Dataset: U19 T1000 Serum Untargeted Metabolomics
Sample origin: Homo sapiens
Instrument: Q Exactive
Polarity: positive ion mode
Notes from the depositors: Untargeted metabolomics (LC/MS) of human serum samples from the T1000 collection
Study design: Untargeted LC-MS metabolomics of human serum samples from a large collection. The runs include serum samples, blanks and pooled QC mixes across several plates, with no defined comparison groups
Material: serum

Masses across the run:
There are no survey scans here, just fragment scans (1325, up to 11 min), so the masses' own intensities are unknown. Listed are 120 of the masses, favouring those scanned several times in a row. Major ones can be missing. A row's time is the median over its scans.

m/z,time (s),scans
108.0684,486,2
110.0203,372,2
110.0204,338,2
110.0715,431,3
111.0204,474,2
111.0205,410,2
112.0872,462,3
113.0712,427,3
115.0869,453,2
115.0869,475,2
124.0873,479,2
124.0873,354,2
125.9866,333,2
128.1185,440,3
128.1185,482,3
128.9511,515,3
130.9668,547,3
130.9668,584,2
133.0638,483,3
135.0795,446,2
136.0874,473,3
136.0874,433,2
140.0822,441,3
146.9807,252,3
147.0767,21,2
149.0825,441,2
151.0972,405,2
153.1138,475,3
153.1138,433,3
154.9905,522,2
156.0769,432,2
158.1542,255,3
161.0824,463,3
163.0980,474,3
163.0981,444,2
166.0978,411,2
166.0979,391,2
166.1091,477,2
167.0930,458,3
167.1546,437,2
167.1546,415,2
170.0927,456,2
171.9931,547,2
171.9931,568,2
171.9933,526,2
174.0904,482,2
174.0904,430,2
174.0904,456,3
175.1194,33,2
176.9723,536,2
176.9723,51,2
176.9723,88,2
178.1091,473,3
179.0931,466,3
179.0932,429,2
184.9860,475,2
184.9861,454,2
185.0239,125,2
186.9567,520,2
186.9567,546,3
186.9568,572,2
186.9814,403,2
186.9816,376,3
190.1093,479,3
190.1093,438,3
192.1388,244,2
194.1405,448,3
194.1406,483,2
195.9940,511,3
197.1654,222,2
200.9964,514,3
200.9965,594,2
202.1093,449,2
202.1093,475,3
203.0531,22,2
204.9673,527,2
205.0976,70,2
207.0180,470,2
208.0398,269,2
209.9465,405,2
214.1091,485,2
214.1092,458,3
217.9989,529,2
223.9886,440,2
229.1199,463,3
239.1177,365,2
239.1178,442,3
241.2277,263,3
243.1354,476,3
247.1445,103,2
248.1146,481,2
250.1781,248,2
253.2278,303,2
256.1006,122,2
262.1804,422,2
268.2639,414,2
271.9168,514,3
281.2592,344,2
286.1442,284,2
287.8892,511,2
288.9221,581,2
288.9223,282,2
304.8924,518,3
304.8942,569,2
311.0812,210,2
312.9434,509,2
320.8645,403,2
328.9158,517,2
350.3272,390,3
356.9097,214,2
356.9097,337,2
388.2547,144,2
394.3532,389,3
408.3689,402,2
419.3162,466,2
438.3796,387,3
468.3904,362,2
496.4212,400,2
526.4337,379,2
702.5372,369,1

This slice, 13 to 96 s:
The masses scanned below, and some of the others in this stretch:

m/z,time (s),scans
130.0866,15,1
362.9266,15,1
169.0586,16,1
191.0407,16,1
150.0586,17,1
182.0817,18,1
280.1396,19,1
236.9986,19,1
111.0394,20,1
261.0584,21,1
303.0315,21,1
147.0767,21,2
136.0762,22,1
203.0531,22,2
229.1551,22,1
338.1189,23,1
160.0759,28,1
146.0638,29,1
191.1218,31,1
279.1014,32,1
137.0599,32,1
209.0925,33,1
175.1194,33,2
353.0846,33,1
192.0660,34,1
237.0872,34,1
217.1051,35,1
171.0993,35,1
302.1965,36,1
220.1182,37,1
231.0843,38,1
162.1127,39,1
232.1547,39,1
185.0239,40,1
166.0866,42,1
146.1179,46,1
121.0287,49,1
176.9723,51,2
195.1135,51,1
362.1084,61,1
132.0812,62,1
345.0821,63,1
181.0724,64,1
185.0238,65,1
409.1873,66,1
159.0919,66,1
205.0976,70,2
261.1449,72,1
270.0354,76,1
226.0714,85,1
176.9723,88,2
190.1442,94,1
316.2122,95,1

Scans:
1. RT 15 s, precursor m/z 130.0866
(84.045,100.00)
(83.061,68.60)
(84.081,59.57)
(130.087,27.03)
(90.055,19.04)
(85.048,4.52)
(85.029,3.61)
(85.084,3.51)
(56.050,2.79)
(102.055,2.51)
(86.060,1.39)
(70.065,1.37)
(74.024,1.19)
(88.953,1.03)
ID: C6H12NO2+; most likely C6H11NO2 as [M+H]+. No structure assigned. Class: Carboxylic acids and derivatives.
Structure candidates for C6H11NO2 [M+H]+, most likely first:
- 35% Pipecolic acid, O=C(O)C1CCCCN1
- 7% 2-(prop-1-en-2-ylamino)propanoic acid, C=C(C)NC(C)C(=O)O
- 58% none of these
Peak assignments:
- 130.087 C6H12NO2+ (precursor)
- 90.055 C3H8NO2+ loss of C3H4
- 84.081 C5H10N+ loss of CH2O2
- 84.045 C4H6NO+ loss of C2H6O

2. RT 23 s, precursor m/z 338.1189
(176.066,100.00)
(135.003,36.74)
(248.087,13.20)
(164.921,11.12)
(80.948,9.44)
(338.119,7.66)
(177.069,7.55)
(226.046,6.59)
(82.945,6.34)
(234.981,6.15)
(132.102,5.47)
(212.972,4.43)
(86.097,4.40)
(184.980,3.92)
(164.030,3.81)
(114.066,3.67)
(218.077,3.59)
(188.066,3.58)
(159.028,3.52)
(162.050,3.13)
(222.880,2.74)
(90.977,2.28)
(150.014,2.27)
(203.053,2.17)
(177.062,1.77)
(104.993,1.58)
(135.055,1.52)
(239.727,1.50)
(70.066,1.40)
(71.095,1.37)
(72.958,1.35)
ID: Losses from the precursor: C6H10O5 to 176.066. By mass alone: 132.102 C6H14NO2+. No formula scored well. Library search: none.

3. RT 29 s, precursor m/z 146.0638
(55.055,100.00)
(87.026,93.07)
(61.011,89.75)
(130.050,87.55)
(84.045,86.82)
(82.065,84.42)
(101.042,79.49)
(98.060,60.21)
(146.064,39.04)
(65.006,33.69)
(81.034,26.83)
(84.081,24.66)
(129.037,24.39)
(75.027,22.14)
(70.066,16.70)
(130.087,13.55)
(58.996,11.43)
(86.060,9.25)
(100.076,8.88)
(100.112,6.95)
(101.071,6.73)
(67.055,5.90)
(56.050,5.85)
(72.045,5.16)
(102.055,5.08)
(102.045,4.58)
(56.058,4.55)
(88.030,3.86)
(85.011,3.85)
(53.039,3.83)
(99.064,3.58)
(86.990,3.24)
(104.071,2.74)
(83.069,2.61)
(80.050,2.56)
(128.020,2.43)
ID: Composition C6H12NOS+; not identified further.
Peak assignments:
- 146.064 C6H12NOS+ (precursor)
- 129.037 C6H9OS+ loss of NH3
- 101.042 C5H9S+ loss of CH3NO
- 100.076 C5H10NO+ loss of CH2S
- 98.060 C5H8NO+ loss of CH4S
- 87.026 C4H7S+ loss of C2H5NO
- 86.060 C4H8NO+ loss of C2H4S
- 84.081 C5H10N+ loss of CH2OS
- 84.045 C4H6NO+ loss of C2H6S
- 82.065 C5H8N+ loss of CH4OS
- 81.034 C5H5O+
- 75.027 C3H7S+ loss of C3H5NO
- 72.045 C3H6NO+ loss of C3H6S
- 70.066 C4H8N+ loss of C2H4OS
- 67.055 C5H7+ loss of CH5NOS
- 65.006 CH5OS+ loss of C5H7N
- 61.011 C2H5S+ loss of C4H7NO
- 58.996 C2H3S+ loss of C4H9NO
- 56.050 C3H6N+ loss of C3H6OS
- 55.055 C4H7+ loss of C2H5NOS

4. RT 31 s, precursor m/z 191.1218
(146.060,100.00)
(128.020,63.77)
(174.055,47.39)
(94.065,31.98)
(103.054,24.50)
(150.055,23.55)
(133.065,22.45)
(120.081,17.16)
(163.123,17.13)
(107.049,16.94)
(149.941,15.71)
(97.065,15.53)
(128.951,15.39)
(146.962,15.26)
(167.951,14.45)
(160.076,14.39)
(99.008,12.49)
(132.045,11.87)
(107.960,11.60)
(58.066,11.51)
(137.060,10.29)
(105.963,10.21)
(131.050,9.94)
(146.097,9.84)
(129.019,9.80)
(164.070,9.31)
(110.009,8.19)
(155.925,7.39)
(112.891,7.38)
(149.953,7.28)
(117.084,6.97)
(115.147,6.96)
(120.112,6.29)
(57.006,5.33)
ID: By mass alone: 58.066 C3H8N+. No formula scored well. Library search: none.

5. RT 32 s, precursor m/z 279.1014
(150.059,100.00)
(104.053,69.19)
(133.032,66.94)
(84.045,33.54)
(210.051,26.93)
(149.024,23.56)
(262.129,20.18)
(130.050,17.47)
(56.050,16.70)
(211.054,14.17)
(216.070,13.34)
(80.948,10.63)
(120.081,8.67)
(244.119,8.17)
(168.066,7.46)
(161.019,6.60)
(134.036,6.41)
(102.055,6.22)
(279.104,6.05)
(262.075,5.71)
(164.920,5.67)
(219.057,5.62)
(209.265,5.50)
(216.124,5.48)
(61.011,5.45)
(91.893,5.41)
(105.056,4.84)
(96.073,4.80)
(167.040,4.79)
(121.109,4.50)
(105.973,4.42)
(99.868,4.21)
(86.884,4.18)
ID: Tentative: gamma-Glutamylmethionine (C10H18N2O5S, [M+H]+), CSCCC(N=C(O)CCC(N)C(=O)O)C(=O)O, or a close isomer. Belongs to Organic acids and derivatives / Carboxylic acids and derivatives.
Peak assignments:
- 279.104 C10H19N2O5S+ (precursor)
- 262.075 C10H16NO5S+ loss of NH3
- 216.070 C9H14NO3S+ loss of CH5NO2
- 168.066 C8H10NO3+
- 150.059 C5H12NO2S+
- 133.032 C5H9O2S+
- 130.050 C5H8NO3+
- 104.053 C4H10NS+
- 102.055 C4H8NO2+
- 84.045 C4H6NO+
- 61.011 C2H5S+
- 56.050 C3H6N+

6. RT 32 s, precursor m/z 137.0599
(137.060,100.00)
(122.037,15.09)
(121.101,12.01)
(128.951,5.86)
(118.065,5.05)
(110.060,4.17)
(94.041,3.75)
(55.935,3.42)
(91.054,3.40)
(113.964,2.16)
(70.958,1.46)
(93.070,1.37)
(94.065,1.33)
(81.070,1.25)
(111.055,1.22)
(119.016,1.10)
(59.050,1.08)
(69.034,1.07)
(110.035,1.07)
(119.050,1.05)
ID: Composition C8H9O2+; not identified further.

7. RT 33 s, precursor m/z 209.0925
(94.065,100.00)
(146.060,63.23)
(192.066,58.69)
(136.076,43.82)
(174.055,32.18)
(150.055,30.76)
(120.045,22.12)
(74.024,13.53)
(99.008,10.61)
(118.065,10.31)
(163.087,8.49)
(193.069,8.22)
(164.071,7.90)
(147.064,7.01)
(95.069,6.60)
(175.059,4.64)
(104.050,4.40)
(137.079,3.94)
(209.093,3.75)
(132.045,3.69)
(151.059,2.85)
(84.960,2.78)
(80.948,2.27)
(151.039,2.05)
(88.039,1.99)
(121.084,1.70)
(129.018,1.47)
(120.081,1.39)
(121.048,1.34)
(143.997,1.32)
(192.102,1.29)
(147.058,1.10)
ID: Neutral formula C10H12N2O3 ([M+H]+); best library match Kynurenine, SMILES Nc1ccccc1C(=O)CC(N)C(=O)O. Compound class: Organic oxygen compounds / Organooxygen compounds.
Peak assignments:
- 209.093 C10H13N2O3+ (precursor)
- 192.066 C10H10NO3+ loss of NH3
- 174.055 C10H8NO2+ loss of H2O + NH3
- 164.071 C9H10NO2+ loss of CH3NO
- 163.087 C9H11N2O+ loss of CH2O2
- 150.055 C8H8NO2+ loss of C2H5NO
- 146.060 C9H8NO+ loss of CH5NO2
- 136.076 C8H10NO+ from *CC(=O)c1ccccc1N
- 132.045 C8H6NO+ loss of C2H7NO2
- 120.045 C7H6NO+ from *C(=O)c1ccccc1N
- 118.065 C8H8N+ loss of C2H5NO3
- 104.050 C7H6N+
- 99.008 C4H3O3+
- 94.065 C6H8N+ from *c1ccccc1N
- 88.039 C3H6NO2+
- 74.024 C2H4NO2+

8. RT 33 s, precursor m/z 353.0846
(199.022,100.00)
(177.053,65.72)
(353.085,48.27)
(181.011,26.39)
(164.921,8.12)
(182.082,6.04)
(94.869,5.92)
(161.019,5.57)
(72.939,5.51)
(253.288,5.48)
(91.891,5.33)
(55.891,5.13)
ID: Composition C14H18NaO9+; not identified further. Class: Organooxygen compounds.
Structure candidates for C14H18O9 [M+Na]+, most likely first:
- 12% CCc1cc(O)c(OC2OC(C(=O)O)C(O)C(O)C2O)c(O)c1
- 88% none of these
Peak assignments:
- 353.085 C14H18NaO9+ (precursor)
- 199.022 C6H8NaO6+
- 181.011 C6H6NaO5+
- 177.053 C8H10NaO3+

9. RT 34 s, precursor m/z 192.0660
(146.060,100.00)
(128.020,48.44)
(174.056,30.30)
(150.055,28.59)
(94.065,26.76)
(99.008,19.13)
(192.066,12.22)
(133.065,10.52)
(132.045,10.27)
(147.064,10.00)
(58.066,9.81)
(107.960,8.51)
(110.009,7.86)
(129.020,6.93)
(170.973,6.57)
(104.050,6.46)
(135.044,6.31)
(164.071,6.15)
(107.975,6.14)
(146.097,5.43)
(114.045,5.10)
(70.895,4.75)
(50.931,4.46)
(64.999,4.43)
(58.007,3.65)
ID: Elutes with scan 7, and together they fit one molecule, C10H12N2O3, as [M+H]+ there and [M+H-NH3]+ here. So this ion is probably C10H10NO3+.
Peak assignments:
- 192.066 C10H10NO3+ (precursor)
- 174.056 C10H8NO2+ loss of H2O
- 164.071 C9H10NO2+ loss of CO
- 150.055 C8H8NO2+ loss of C2H2O
- 146.060 C9H8NO+ loss of CH2O2
- 135.044 C8H7O2+ loss of C2H3NO
- 133.065 C9H9O+ loss of CHNO2
- 132.045 C8H6NO+ loss of C2H4O2
- 104.050 C7H6N+ loss of C3H4O3
- 99.008 C4H3O3+ loss of C6H7N
- 94.065 C6H8N+ loss of C4H2O3

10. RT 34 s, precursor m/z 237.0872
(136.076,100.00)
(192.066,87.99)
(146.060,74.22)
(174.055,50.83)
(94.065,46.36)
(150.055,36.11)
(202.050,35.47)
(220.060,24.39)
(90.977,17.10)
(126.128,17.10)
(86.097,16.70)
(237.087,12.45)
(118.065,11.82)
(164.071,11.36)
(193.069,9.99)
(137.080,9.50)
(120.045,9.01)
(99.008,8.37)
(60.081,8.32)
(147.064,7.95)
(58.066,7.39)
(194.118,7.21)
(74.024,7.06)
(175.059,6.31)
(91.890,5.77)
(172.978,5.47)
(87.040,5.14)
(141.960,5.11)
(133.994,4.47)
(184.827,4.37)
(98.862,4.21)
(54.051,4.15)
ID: C11H12N2O4, [M+H]+: Formylkynurenine or an isomer (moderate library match). NC(CC(=O)c1ccccc1NC=O)C(=O)O. Belongs to Organic oxygen compounds > Organooxygen compounds.
Peak assignments:
- 237.087 C11H13N2O4+ (precursor)
- 220.060 C11H10NO4+ loss of NH3
- 202.050 C11H8NO3+ loss of H2O + NH3
- 192.066 C10H10NO3+ loss of CH3NO
- 174.055 C10H8NO2+ loss of CH5NO2
- 164.071 C9H10NO2+ loss of C2H3NO2
- 150.055 C8H8NO2+ loss of C3H5NO2
- 146.060 C9H8NO+ loss of C2H5NO3
- 136.076 C8H10NO+
- 120.045 C7H6NO+
- 118.065 C8H8N+
- 99.008 C4H3O3+
- 94.065 C6H8N+
- 74.024 C2H4NO2+

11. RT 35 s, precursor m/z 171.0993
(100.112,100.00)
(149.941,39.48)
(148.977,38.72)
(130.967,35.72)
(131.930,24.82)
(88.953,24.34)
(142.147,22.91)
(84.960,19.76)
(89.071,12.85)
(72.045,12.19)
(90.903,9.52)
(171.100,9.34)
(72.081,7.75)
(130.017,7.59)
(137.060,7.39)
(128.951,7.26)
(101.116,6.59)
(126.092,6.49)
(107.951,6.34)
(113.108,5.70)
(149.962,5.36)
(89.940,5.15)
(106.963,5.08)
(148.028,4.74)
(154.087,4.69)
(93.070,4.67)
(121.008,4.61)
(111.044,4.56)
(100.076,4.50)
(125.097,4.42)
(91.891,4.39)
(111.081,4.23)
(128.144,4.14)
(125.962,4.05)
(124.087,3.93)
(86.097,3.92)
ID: By mass alone: 126.092 C7H12NO+, 113.108 C6H13N2+. No formula scored well. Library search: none.

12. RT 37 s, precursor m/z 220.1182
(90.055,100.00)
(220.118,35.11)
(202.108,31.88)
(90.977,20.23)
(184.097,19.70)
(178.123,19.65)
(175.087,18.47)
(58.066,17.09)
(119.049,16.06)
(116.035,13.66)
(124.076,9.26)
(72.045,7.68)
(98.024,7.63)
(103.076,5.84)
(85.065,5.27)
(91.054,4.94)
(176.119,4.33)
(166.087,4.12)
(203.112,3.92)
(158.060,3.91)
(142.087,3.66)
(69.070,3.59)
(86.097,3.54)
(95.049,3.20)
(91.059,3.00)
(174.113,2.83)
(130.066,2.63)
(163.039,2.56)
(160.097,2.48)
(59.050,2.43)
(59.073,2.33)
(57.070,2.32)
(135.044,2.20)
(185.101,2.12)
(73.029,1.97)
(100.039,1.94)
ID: Formula C9H17NO5, ion [M+H]+. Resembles pantothenic acid (CC(C)(CO)C(O)C(=O)NCCC(=O)O) but not peak for peak; possibly an isomer. Compound class: Organooxygen compounds.
Peak assignments:
- 220.118 C9H18NO5+ (precursor)
- 202.108 C9H16NO4+ loss of H2O
- 184.097 C9H14NO3+ loss of 2 H2O
- 174.113 C8H16NO3+ loss of CH2O2
- 166.087 C9H12NO2+ loss of 3 H2O
- 160.097 C7H14NO3+ loss of C2H4O2
- 142.087 C7H12NO2+ loss of C2H6O3
- 124.076 C7H10NO+
- 116.035 C4H6NO3+
- 103.076 C5H11O2+
- 100.039 C4H6NO2+
- 98.024 C4H4NO2+
- 95.049 C6H7O+
- 90.055 C3H8NO2+
- 86.097 C5H12N+
- 85.065 C5H9O+
- 73.029 C3H5O2+
- 72.045 C3H6NO+
- 69.070 C5H9+
- 59.050 C3H7O+
- 57.070 C4H9+

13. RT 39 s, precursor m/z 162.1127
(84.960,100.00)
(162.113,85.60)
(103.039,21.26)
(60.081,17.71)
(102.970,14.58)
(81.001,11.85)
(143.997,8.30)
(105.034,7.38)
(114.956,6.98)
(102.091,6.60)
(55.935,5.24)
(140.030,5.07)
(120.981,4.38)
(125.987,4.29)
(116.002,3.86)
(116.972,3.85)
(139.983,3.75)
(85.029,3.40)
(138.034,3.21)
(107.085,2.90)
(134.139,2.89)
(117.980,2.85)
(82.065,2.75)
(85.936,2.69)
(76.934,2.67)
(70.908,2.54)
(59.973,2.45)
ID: Composition C7H16NO3+; not identified further.

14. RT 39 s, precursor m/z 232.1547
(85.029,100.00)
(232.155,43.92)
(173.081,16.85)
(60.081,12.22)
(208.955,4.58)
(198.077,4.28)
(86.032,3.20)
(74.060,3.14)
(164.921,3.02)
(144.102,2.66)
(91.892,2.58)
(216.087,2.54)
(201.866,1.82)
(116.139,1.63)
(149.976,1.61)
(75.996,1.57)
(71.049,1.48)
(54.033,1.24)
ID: C11H22NO4, seen as [M]+: CAR 4:0.
Peak assignments:
- 232.155 C11H22NO4+ (precursor)
- 173.081 C8H13O4+ loss of C3H9N
- 144.102 C7H14NO2+ loss of C4H8O2
- 85.029 C4H5O2+
- 71.049 C4H7O+
- 60.081 C3H10N+

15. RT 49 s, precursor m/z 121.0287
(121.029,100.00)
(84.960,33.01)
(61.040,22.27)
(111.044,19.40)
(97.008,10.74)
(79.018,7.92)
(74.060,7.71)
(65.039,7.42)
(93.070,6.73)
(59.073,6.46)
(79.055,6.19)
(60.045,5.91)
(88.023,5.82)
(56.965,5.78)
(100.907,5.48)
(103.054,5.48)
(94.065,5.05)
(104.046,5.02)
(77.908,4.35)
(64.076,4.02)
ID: Composition C7H5O2+; not identified further. Possibly formed in the source.

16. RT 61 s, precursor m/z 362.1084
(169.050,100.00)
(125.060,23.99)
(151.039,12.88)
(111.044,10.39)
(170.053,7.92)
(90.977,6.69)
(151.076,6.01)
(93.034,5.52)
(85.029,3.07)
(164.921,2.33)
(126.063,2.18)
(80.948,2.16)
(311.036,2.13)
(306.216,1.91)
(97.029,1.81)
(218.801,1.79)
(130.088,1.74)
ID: Tentatively Vanillic acid 4-O-glucuronide, COc1cc(C(=O)O)ccc1OC1OC(C(=O)O)C(O)C(O)C1O or a related isomer (C14H16O10, [M+NH4]+).
Structure candidates for C14H16O10 [M+NH4]+, most likely first:
- 9% Vanillic acid 4-O-glucuronide, COc1cc(C(=O)O)ccc1OC1OC(C(=O)O)C(O)C(O)C1O
- 8% Vanillic acid glucuronide, COc1cc(C(=O)OC2OC(C(=O)O)C(O)C(O)C2O)ccc1O
- 3% Isovanillic acid glucuronide, COc1ccc(C(=O)OC2OC(C(=O)O)C(O)C(O)C2O)cc1O
- 80% none of these
Peak assignments:
- 169.050 C8H9O4+
- 151.076 C9H11O2+
- 151.039 C8H7O3+
- 125.060 C7H9O2+
- 111.044 C6H7O2+
- 93.034 C6H5O+

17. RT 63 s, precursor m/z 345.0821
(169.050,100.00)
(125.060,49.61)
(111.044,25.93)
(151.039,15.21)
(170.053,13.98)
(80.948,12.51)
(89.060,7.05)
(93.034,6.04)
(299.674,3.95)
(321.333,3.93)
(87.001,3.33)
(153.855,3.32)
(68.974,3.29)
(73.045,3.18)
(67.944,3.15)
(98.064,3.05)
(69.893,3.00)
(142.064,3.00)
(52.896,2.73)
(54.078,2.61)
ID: Elutes with scan 16, and the two masses fit one molecule, C14H16O10, as [M+NH4]+ there and [M+H]+ here. The ion is then C14H17O10+.
Structure candidates for C14H16O10 [M+H]+, most likely first:
- 19% Vanillic acid glucuronide, COc1cc(C(=O)OC2OC(C(=O)O)C(O)C(O)C2O)ccc1O
- 81% none of these
Peak assignments:
- 169.050 C8H9O4+
- 151.039 C8H7O3+
- 125.060 C7H9O2+
- 111.044 C6H7O2+
- 93.034 C6H5O+
- 89.060 C4H9O2+

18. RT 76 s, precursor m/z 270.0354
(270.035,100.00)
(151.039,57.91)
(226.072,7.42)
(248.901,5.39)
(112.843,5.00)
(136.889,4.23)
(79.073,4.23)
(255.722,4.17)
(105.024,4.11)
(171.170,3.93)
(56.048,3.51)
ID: Tentative formulas, best first: C12H13ClNO2S+ 0.24. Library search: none.

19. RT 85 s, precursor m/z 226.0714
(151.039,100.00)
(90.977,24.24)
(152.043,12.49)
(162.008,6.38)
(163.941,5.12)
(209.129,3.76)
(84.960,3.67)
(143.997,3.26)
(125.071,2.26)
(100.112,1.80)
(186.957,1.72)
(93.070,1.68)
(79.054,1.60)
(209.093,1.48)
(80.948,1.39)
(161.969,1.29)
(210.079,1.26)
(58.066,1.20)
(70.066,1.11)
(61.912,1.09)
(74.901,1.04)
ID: Composition C10H12NO5+; not identified further. Class: Carboxylic acids and derivatives.
Peak assignments:
- 151.039 C8H7O3+ loss of C2H5NO2

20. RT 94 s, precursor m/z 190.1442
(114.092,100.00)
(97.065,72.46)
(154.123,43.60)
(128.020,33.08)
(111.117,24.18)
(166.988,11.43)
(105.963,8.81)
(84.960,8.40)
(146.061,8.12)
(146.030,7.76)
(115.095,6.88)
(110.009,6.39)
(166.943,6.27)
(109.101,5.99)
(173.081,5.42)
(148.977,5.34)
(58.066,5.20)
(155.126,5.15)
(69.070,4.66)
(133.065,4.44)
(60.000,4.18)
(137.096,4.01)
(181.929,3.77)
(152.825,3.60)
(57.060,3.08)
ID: C9H20NO3+; most likely C9H19NO3 as [M+H]+. No structure assigned.
Peak assignments:
- 154.123 C9H16NO+ loss of 2 H2O
- 137.096 C9H13O+ loss of 2 H2O + NH3
- 114.092 C6H12NO+ loss of C3H8O2
- 111.117 C8H15+ loss of CH5NO3
- 109.101 C8H13+
- 97.065 C6H9O+
- 69.070 C5H9+
- 58.066 C3H8N+

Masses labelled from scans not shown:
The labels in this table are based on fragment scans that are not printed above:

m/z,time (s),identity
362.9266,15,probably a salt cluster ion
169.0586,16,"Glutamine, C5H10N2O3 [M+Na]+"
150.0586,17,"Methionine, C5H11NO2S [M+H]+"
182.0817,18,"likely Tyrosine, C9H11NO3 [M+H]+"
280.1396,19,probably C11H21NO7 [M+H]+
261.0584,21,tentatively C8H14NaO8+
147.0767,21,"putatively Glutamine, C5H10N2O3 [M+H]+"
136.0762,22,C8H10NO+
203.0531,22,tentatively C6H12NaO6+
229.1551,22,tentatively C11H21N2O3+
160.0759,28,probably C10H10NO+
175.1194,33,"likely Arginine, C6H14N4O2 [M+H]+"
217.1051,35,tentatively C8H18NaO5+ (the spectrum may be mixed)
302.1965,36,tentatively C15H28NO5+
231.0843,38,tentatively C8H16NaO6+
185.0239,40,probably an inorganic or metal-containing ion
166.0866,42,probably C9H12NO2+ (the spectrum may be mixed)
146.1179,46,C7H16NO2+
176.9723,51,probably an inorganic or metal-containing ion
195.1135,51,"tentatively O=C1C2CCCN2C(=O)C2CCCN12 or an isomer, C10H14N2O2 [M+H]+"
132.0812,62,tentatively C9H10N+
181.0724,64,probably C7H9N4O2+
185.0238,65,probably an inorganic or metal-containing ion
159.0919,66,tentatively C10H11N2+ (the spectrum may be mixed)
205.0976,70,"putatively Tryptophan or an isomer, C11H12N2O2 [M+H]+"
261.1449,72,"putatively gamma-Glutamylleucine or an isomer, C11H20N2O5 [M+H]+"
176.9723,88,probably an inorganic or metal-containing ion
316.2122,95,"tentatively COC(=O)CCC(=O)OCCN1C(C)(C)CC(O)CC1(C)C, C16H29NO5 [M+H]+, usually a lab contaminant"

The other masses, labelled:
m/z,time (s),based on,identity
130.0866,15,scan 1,probably C6H11NO2 [M+H]+
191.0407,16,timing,probably [M+2Na-H]+ of the molecule that gives 169.0586 (Glutamine)
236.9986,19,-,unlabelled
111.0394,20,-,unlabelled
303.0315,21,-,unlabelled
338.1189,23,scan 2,unlabelled
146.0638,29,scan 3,C6H12NOS+
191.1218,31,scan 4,unlabelled
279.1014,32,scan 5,"tentatively gamma-Glutamylmethionine or an isomer, C10H18N2O5S [M+H]+"
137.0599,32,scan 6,probably C8H9O2+
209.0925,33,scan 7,"putatively Kynurenine, C10H12N2O3 [M+H]+"
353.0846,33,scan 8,C14H18NaO9+
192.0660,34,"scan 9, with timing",probably [M+H-NH3]+ of the molecule that gives 209.0925 (putatively Kynurenine)
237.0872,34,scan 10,"tentatively Formylkynurenine or an isomer, C11H12N2O4 [M+H]+"
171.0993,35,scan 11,unlabelled
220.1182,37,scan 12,"tentatively pantothenic acid or an isomer, C9H17NO5 [M+H]+"
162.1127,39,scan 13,probably C7H16NO3+
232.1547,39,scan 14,"putatively CAR 4:0, C11H22NO4 [M]+"
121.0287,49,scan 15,probably C7H5O2+
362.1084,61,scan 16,"tentatively Vanillic acid 4-O-glucuronide or an isomer, C14H16O10 [M+NH4]+"
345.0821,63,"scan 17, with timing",probably [M+H]+ of the molecule that gives 362.1084 (tentatively Vanillic acid 4-O-glucuronide or an isomer)
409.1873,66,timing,probably [2M+H]+ of the molecule that gives 205.0976 (putatively Tryptophan or an isomer)
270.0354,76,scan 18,unlabelled
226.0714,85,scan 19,C10H12NO5+
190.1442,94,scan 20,probably C9H19NO3 [M+H]+

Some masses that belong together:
- At 16 s, 2 masses probably come from one molecule, Glutamine (C5H10N2O3): 169.0586 [M+Na]+ and 191.0407 [M+2Na-H]+.
- At 33 s, 2 masses probably come from one molecule, putatively Kynurenine (C10H12N2O3): 209.0925 [M+H]+ and 192.0660 [M+H-NH3]+.
- At 61 s, 2 masses probably come from one molecule, tentatively Vanillic acid 4-O-glucuronide or an isomer (C14H16O10): 362.1084 [M+NH4]+ and 345.0821 [M+H]+.
- At 70 s, 2 masses probably come from one molecule, putatively Tryptophan or an isomer (C11H12N2O2): 205.0976 [M+H]+ and 409.1873 [2M+H]+.